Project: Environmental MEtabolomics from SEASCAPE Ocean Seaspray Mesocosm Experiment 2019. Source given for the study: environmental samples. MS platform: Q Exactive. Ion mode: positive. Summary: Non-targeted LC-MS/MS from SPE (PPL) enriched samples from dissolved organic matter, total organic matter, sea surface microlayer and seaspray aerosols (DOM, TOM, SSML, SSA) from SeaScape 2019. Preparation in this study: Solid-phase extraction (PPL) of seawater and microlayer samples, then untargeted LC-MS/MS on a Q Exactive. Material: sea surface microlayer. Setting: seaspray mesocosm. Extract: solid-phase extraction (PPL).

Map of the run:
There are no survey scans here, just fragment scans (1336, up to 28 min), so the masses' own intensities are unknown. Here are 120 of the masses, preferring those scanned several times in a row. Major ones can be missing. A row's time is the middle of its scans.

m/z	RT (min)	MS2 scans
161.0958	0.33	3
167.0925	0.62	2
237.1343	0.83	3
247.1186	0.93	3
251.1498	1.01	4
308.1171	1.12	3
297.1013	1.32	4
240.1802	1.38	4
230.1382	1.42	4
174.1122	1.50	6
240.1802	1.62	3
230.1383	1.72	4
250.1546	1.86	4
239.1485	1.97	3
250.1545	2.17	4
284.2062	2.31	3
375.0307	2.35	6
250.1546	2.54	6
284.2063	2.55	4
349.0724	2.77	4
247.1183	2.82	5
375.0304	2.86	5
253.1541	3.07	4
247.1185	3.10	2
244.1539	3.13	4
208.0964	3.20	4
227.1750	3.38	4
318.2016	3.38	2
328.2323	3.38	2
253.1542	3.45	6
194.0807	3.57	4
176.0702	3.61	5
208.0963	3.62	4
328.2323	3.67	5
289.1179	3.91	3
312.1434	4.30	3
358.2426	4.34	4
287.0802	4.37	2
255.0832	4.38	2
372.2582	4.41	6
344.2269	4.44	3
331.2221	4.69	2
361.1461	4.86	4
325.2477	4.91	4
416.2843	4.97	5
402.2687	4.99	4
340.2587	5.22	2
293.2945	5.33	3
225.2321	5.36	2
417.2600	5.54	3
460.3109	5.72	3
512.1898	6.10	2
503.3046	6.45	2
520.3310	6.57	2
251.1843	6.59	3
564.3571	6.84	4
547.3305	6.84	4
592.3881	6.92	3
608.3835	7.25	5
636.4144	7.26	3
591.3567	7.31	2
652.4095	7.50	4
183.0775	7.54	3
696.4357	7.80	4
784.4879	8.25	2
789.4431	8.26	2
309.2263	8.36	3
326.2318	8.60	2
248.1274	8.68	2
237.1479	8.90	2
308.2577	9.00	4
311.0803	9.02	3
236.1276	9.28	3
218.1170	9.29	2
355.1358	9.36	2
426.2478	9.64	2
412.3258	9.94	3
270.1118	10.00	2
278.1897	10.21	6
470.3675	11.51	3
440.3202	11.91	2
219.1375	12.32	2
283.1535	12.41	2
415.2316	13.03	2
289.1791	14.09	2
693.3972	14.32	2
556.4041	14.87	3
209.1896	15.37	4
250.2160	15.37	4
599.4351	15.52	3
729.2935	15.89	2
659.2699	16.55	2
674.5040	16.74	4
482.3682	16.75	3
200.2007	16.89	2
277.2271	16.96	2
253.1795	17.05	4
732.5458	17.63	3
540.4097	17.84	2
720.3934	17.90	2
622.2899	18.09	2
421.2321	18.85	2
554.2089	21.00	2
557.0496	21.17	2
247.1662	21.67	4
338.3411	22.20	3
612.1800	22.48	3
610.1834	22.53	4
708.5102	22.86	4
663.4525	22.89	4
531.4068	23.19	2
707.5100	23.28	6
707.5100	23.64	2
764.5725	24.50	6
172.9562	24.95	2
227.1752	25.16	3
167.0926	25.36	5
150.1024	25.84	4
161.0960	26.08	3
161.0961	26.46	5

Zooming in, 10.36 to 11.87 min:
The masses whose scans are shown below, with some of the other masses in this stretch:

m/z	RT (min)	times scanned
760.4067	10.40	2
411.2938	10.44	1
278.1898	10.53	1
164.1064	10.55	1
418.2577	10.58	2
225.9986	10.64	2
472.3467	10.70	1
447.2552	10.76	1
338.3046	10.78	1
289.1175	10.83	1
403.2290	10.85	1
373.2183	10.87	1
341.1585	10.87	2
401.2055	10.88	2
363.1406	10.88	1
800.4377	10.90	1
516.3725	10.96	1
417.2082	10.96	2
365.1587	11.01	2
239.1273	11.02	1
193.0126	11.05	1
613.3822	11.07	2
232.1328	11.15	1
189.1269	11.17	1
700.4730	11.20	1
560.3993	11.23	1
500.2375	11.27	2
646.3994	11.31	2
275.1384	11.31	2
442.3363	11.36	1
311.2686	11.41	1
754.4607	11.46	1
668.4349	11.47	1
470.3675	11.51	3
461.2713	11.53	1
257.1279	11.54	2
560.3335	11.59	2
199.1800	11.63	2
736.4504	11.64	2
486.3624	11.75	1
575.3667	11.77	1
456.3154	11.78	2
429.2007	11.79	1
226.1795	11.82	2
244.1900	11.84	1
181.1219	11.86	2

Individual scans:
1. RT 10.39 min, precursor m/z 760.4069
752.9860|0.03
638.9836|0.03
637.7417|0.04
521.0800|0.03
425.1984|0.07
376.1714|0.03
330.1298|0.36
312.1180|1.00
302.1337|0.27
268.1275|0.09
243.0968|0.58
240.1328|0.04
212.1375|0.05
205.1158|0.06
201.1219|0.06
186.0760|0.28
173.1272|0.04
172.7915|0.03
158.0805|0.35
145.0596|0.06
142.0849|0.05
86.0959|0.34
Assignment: Tentative composition C33H58N7O13+. Confidence 0.77.
Assigned peaks: 268.1275 C12H18N3O4+; 243.0968 C10H15N2O5+; 201.1219 C9H17N2O3+; 158.0805 C7H12NO3+; 145.0596 C5H9N2O3+; 86.0959 C5H12N+

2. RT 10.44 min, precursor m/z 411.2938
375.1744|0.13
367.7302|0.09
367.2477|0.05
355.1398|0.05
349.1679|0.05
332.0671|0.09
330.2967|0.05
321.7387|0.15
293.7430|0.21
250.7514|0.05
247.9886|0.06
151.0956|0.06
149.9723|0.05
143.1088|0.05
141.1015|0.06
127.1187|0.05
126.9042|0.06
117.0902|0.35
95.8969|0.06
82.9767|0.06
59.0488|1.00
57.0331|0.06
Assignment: Low-mass fragments fit 59.0488 C3H7O+, 57.0331 C3H5O+. Ranked ion formulas (unconfirmed): C20H43O8+, score 0.08. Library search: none.

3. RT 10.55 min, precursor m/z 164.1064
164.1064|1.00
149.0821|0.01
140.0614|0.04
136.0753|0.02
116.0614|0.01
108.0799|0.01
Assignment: Tentative composition C10H14NO+. Confidence 0.78.
Assigned peaks: 164.1064 precursor; 149.0821 C9H11NO+•; 136.0753 C8H10NO+ (loss of C2H4); 116.0614 C9H8+•; 108.0799 C7H10N+ (loss of C3H4O)

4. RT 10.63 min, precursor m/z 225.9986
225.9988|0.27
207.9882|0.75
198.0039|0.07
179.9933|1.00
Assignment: [M+H]+ of C9H7NO2S2, probably 2-(1,3-benzothiazol-2-ylsulfanyl)acetic acid, O=C(O)CSc1nc2ccccc2s1. Confidence 0.79. Class: Benzothiazoles.
Assigned peaks: 225.9988 precursor; 207.9882 C9H6NOS2+ (loss of H2O); 198.0039 C8H8NOS2+ (loss of CO); 179.9933 C8H6NS2+ (loss of CH2O2)
Structure candidates for C9H7NO2S2 [M+H]+, most likely first: 2-(1,3-benzothiazol-2-ylsulfanyl)acetic acid, O=C(O)CSc1nc2ccccc2s1 0.79; other 0.21

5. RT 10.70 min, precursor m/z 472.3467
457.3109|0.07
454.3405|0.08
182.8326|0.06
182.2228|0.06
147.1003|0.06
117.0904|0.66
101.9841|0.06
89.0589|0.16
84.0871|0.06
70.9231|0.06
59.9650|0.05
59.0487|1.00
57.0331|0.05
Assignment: Likely formula C22H46O9 ([M+NH4]+, ion C22H50NO9+). Confidence 0.87. Class: Organooxygen compounds. A better scan would help confirm this.
Assigned peaks: 147.1003 C7H15O3+; 117.0904 C6H13O2+; 89.0589 C4H9O2+; 59.0487 C3H7O+; 57.0331 C3H5O+

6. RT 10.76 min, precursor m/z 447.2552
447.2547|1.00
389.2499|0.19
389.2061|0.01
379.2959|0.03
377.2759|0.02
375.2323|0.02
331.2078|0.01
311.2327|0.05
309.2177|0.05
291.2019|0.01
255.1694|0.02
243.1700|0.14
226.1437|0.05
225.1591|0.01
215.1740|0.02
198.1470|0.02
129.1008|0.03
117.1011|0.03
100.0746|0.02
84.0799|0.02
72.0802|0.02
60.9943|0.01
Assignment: Low-mass fragments fit 117.1011 C5H13N2O+, 84.0799 C5H10N+, 72.0802 C4H10N+. Ranked ion formulas (unconfirmed): C18H35N6O7+, score 0.09. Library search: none.

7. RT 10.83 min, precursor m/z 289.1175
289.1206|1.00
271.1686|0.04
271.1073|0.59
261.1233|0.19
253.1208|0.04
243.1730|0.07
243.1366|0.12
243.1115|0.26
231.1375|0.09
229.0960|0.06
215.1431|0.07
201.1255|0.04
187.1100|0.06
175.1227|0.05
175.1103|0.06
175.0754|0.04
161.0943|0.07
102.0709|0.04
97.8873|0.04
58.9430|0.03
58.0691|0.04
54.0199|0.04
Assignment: Precursor loses H2O to 271.1073, CO to 261.1233, CH2O2 to 243.1115, C2H4O2 to 229.0960. Ranked ion formulas (unconfirmed): C15H17N2O4+, score 0.88. If right, neutral C15H16N2O4, [M+H]+. Assuming C15H17N2O4+: assigned ions: 271.1073 C15H15N2O3+, 261.1233 C14H17N2O3+, 243.1115 C14H15N2O2+, 229.0960 C13H13N2O2+, 175.1227 C11H15N2+, 175.1103 C12H15O+, 175.0754 C11H11O2+. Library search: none.

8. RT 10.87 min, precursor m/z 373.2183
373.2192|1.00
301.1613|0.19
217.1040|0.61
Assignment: No confident formula. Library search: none.

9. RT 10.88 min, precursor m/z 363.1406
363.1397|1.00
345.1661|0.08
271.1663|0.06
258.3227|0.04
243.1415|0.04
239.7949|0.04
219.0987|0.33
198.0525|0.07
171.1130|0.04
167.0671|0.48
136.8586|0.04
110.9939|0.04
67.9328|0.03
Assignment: Tentative composition C17H24NaO7+. Confidence 0.71.
Assigned peaks: 363.1397 precursor; 219.0987 C11H16NaO3+; 198.0525 C9H10O5+•; 167.0671 C7H12NaO3+

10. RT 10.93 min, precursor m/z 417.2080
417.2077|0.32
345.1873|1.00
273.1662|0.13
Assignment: Likely formula C18H34O9 ([M+Na]+, ion C18H34NaO9+). Confidence 0.88.
Assigned peaks: 417.2077 precursor; 345.1873 C15H30NaO7+ (loss of C3H4O2); 273.1662 C12H26NaO5+
Structure candidates for C18H34O9 [M+Na]+, most likely first: C=CCOCCOCCOCCOCCOCCOCCOCCC(=O)O 0.18; other 0.82

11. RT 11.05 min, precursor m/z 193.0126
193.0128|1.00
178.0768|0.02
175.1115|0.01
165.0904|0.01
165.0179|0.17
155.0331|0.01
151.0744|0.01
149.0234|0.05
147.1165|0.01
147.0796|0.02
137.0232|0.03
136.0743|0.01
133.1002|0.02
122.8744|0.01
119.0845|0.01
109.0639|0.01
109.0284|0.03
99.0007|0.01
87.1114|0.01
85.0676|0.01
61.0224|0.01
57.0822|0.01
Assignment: Likely formula C9H4O5 ([M+H]+, ion C9H5O5+). Confidence 0.74.
Assigned peaks: 193.0128 precursor; 165.0179 C8H5O4+ (loss of CO); 149.0234 C8H5O3+ (loss of CO2); 137.0232 C7H5O3+ (loss of C2O2); 109.0284 C6H5O2+ (loss of C3O3)
Structure candidates, most likely first: Trimellitic anhydride, O=C(O)c1ccc2c(c1)C(=O)OC2=O as [M+H]+ 0.07; 1,2,4-Benzenetricarboxylic acid, O=C(O)c1ccc(C(=O)O)c(C(=O)O)c1 as [M+H-H2O]+ 0.07; 3H-furo[3,4-f][1,2]benzodioxole-5,7-dione, O=C1OC(=O)c2cc3c(cc21)COO3 as [M+H]+ 0.07; 2-hydroxy-5,6-dioxo-1-benzofuran-3-carbaldehyde, O=Cc1c(O)oc2c1=CC(=O)C(=O)C=2 as [M+H]+ 0.06; 4-hydroxycyclohepta[c]furan-1,3,5-trione, O=C1OC(=O)c2c1cccc(=O)c2O as [M+H]+ 0.05; other 0.68

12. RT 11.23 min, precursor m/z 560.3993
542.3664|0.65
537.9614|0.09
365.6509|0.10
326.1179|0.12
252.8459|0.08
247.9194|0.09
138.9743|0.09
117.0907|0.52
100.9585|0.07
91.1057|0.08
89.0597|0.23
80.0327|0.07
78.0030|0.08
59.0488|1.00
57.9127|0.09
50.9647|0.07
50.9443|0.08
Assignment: Likely formula C26H54O11 ([M+NH4]+, ion C26H58NO11+). Confidence 0.89. Class: Organooxygen compounds. A better scan would help confirm this.
Assigned peaks: 117.0907 C6H13O2+; 89.0597 C4H9O2+; 59.0488 C3H7O+
Structure candidates for C26H54O11 [M+NH4]+, most likely first: CC(CO)OCC(C)OCC(C)OCC(C)OCC(C)OCC(C)OCCOCCOCCOCCO (in silico) 0.08; CC(O)COC(C)COC(C)COC(C)COC(C)COC(C)COCCOCCOCCOCCO (in silico) 0.03; other 0.89

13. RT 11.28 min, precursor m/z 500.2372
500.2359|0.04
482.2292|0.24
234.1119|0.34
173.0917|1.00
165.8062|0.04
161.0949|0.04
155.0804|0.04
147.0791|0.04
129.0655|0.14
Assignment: Tentative composition C26H34N3O7+. Confidence 0.66. Class: Benzene and substituted derivatives.
Assigned peaks: 500.2359 precursor; 482.2292 C26H32N3O6+ (loss of H2O); 234.1119 C13H16NO3+; 173.0917 C7H13N2O3+; 155.0804 C7H11N2O2+; 129.0655 C5H9N2O2+

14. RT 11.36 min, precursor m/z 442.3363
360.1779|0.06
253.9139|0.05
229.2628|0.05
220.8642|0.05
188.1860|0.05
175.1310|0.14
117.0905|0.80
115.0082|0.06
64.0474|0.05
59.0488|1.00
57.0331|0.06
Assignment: [M+NH4]+ of C21H44O8, probably PPG (7), CC(O)COC(C)COC(C)COC(C)COC(C)COC(C)COC(C)CO. Confidence 0.84. Class: Organooxygen compounds.
Assigned peaks: 117.0905 C6H13O2+; 59.0488 C3H7O+; 57.0331 C3H5O+
Structure candidates for C21H44O8 [M+NH4]+, most likely first: PPG (7), CC(O)COC(C)COC(C)COC(C)COC(C)COC(C)COC(C)CO 0.84; CC(O)COCC(C)OCC(C)OCC(C)OCC(C)OCC(C)OCC(C)O 0.03; other 0.13

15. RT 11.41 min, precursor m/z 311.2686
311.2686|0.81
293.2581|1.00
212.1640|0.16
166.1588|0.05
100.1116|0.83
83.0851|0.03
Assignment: Tentatively 1,8-diazacycloicosane-9,20-dione, O=C1CCCCCCCCCCC(=O)NCCCCCCN1 (C18H34N2O2, [M+H]+). Confidence 0.52.
Assigned peaks: 311.2686 precursor; 293.2581 C18H33N2O+ (loss of H2O); 212.1640 C12H22NO2+ (loss of C6H13N); 166.1588 C11H20N+; 100.1116 C6H14N+
Structure candidates for C18H34N2O2 [M+H]+, most likely first: 1,8-diazacycloicosane-9,20-dione, O=C1CCCCCCCCCCC(=O)NCCCCCCN1 0.52; other 0.48

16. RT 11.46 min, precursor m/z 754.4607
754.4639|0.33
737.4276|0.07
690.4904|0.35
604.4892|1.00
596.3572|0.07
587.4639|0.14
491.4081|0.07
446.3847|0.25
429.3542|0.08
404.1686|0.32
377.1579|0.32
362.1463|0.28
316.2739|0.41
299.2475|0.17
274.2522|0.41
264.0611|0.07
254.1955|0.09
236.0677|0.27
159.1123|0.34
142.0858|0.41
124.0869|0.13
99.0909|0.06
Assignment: Low-mass fragments fit 159.1123 C7H15N2O2+, 142.0858 C7H12NO2+, 99.0909 C5H11N2+. No confident formula. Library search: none.

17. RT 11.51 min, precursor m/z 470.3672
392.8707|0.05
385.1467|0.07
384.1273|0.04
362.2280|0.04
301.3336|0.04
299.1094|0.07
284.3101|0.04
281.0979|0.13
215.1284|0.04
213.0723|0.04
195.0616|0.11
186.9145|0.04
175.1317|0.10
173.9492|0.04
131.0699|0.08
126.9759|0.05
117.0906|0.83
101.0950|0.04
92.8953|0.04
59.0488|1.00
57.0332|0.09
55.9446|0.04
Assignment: Likely formula C23H48O8 ([M+NH4]+, ion C23H52NO8+). Confidence 0.88. Class: Organooxygen compounds. A better scan would help confirm this.
Assigned peaks: 175.1317 C9H19O3+; 131.0699 C6H11O3+; 117.0906 C6H13O2+; 101.0950 C6H13O+; 59.0488 C3H7O+; 57.0332 C3H5O+
Structure candidates for C23H48O8 [M+NH4]+, most likely first: CCOC(C)COC(C)COC(C)COC(C)COC(C)COC(C)COC(C)CO 0.19; CCOCC(C)OCC(C)OCC(C)OCC(C)OCC(C)OCC(C)OCC(C)O 0.12; other 0.69

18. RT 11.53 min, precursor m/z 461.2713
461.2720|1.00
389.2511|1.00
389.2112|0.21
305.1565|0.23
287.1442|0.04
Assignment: Likely formula C21H42O9 ([M+Na]+, ion C21H42NaO9+). Confidence 0.89.
Assigned peaks: 461.2720 precursor; 305.1565 C12H26NaO7+; 287.1442 C12H24NaO6+
Structure candidates for C21H42O9 [M+Na]+, most likely first: CC(O)COC(C)COC(C)COC(C)COC(C)COC(C)COCCC(=O)O 0.17; CCCCCCOCCOCCOCCOCCOCCOCCOCCC(=O)O 0.16; CC(O)COC(C)COC(C)COC(C)COC(C)COC(C)COC(C)C(=O)O (in silico) 0.09; other 0.58

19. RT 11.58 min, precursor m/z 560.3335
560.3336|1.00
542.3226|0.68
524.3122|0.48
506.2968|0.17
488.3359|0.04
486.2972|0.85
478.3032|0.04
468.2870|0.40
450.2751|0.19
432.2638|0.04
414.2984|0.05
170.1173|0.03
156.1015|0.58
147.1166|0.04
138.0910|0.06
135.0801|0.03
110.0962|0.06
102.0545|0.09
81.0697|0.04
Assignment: Precursor loses H2O to 542.3226, 2 H2O to 524.3122. Ranked ion formulas (unconfirmed): C28H51NO8P+, score 0.71; C33H47NNaO5+, score 0.17; C30H46N3O7+, score 0.09. If right, neutral C28H50NO8P, [M+H]+. Assuming C28H51NO8P+: fragment formulas: 542.3226 C28H49NO7P+, 524.3122 C28H47NO6P+, 486.2972 C25H45NO6P+, 468.2870 C25H43NO5P+, 450.2751 C25H41NO4P+, 432.2638 C25H39NO3P+, 156.1015 C8H14NO2+, 147.1166 C11H15+, 138.0910 C8H12NO+, 110.0962 C7H12N+, 102.0545 C4H8NO2+, 81.0697 C6H9+. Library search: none.

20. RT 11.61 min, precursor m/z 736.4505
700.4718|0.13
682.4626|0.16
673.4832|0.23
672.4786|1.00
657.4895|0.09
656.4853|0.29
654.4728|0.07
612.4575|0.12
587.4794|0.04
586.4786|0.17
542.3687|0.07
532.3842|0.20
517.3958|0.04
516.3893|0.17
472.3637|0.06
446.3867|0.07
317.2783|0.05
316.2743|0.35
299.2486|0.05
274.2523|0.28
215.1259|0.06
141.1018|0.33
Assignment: Precursor loses HCl to 700.4718, HPO3 to 656.4853. Low-mass fragments fit 141.1018 C7H13N2O+. No confident formula. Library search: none.

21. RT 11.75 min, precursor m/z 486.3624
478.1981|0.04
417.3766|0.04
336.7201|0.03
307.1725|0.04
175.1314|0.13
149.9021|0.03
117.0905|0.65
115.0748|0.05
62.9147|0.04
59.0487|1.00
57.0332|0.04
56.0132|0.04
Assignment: Tentative composition C23H52NO9+. Confidence 0.57.
Assigned peaks: 175.1314 C9H19O3+; 117.0905 C6H13O2+; 115.0748 C6H11O2+; 59.0487 C3H7O+; 57.0332 C3H5O+
Structure candidates for C23H48O9 [M+NH4]+, most likely first: CC(CO)OCC(C)OCC(C)OCC(C)OCC(C)OCC(C)OCC(C)OCCO (in silico) 0.11; CC(O)COC(C)COC(C)COC(C)COC(C)COC(C)COC(C)COCCO (in silico) 0.03; other 0.86

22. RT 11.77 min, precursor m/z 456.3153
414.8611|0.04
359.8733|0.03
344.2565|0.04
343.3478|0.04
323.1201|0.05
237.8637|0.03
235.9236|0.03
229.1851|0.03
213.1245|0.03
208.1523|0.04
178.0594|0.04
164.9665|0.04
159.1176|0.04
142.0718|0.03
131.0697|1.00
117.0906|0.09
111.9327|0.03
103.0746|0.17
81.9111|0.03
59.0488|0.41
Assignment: Likely formula C21H42O9 ([M+NH4]+, ion C21H46NO9+). A better scan would help confirm this. Confidence 0.89.
Assigned peaks: 131.0697 C6H11O3+; 117.0906 C6H13O2+; 103.0746 C5H11O2+; 59.0488 C3H7O+
Structure candidates for C21H42O9 [M+NH4]+, most likely first: CC(O)COC(C)COC(C)COC(C)COC(C)COC(C)COC(C)C(=O)O (in silico) 0.11; CC(O)COC(C)COC(C)COC(C)COC(C)COC(C)COCCC(=O)O 0.04; other 0.85

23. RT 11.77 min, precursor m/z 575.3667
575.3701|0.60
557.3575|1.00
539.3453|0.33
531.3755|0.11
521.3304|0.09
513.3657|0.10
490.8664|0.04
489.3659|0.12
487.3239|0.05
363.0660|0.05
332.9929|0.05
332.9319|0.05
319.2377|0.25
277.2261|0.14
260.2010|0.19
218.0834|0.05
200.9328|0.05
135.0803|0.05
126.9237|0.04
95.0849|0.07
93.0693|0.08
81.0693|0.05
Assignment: Tentative composition C32H51N2O7+. Confidence 0.58.
Assigned peaks: 575.3701 precursor; 557.3575 C32H49N2O6+ (loss of H2O); 539.3453 C32H47N2O5+ (loss of 2 H2O); 531.3755 C31H51N2O5+ (loss of CO2); 513.3657 C31H49N2O4+ (loss of CH2O3); 489.3659 C29H49N2O4+ (loss of C3H2O3); 319.2377 C19H31N2O2+; 277.2261 C17H29N2O+; 260.2010 C17H26NO+; 135.0803 C9H11O+; 95.0849 C7H11+; 93.0693 C7H9+; 81.0693 C6H9+

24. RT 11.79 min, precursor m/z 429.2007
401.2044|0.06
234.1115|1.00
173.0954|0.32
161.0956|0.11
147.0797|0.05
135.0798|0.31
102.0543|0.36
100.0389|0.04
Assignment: Likely formula C23H28N2O6 ([M+H]+, ion C23H29N2O6+). Confidence 0.83.
Assigned peaks: 401.2044 C22H29N2O5+ (loss of CO); 234.1115 C13H16NO3+; 173.0954 C12H13O+; 161.0956 C11H13O+; 147.0797 C10H11O+; 135.0798 C9H11O+; 102.0543 C4H8NO2+
Structure candidates for C23H28N2O6 [M+H]+, most likely first: CC(C)(c1ccc(OCC(O)CNC=O)cc1)c1ccc(OCC2CNC(=O)O2)cc1 (in silico) 0.15; other 0.85

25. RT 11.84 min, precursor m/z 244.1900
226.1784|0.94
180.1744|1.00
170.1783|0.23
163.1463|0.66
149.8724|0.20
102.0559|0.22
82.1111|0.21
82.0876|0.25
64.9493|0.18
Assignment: [M+H]+ of C13H25NO3; probably N-Undecanoylglycine, CCCCCCCCCCC(=O)NCC(=O)O or a near isomer.

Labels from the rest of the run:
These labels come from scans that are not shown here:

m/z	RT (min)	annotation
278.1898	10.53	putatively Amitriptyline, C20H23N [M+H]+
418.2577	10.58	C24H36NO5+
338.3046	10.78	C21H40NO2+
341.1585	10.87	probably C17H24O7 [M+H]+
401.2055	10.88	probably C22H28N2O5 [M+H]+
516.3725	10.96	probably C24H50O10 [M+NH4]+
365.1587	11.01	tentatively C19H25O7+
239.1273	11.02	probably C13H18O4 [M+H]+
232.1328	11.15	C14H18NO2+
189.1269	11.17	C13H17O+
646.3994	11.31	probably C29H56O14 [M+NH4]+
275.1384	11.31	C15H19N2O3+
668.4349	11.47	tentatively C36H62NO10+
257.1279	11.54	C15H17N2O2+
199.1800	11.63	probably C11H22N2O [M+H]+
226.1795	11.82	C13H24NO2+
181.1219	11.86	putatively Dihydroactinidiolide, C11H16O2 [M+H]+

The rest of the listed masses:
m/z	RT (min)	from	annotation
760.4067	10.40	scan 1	tentatively C33H58N7O13+
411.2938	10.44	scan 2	unknown
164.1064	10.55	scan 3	tentatively C10H14NO+
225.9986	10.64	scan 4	likely 2-(1,3-benzothiazol-2-ylsulfanyl)acetic acid, C9H7NO2S2 [M+H]+, usually a lab contaminant
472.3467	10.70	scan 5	probably C22H46O9 [M+NH4]+
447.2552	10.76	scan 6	unknown
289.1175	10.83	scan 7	unknown
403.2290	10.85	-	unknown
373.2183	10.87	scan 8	unknown
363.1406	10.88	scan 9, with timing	probably [M+Na]+ of the molecule that gives 341.1585 (C17H24O7)
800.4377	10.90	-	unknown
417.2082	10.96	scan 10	probably C18H34O9 [M+Na]+
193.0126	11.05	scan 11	probably C9H4O5 [M+H]+
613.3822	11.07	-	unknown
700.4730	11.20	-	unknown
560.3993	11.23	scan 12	probably C26H54O11 [M+NH4]+
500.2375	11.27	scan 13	tentatively C26H34N3O7+
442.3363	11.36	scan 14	likely PPG (7), C21H44O8 [M+NH4]+, usually a lab contaminant
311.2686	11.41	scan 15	tentatively 1,8-diazacycloicosane-9,20-dione, C18H34N2O2 [M+H]+, usually a lab contaminant
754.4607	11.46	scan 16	unknown
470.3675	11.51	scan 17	probably C23H48O8 [M+NH4]+
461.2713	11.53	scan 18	probably C21H42O9 [M+Na]+
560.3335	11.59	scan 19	unknown
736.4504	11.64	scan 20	unknown
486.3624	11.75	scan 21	tentatively C23H52NO9+
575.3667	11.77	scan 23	tentatively C32H51N2O7+
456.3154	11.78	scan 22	probably C21H42O9 [M+NH4]+
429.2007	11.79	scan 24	probably C23H28N2O6 [M+H]+
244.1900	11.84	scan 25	likely N-Undecanoylglycine or an isomer, C13H25NO3 [M+H]+

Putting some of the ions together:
- At 10.87 min, 2 masses probably come from one molecule, C17H24O7: 341.1585 [M+H]+ and 363.1406 [M+Na]+.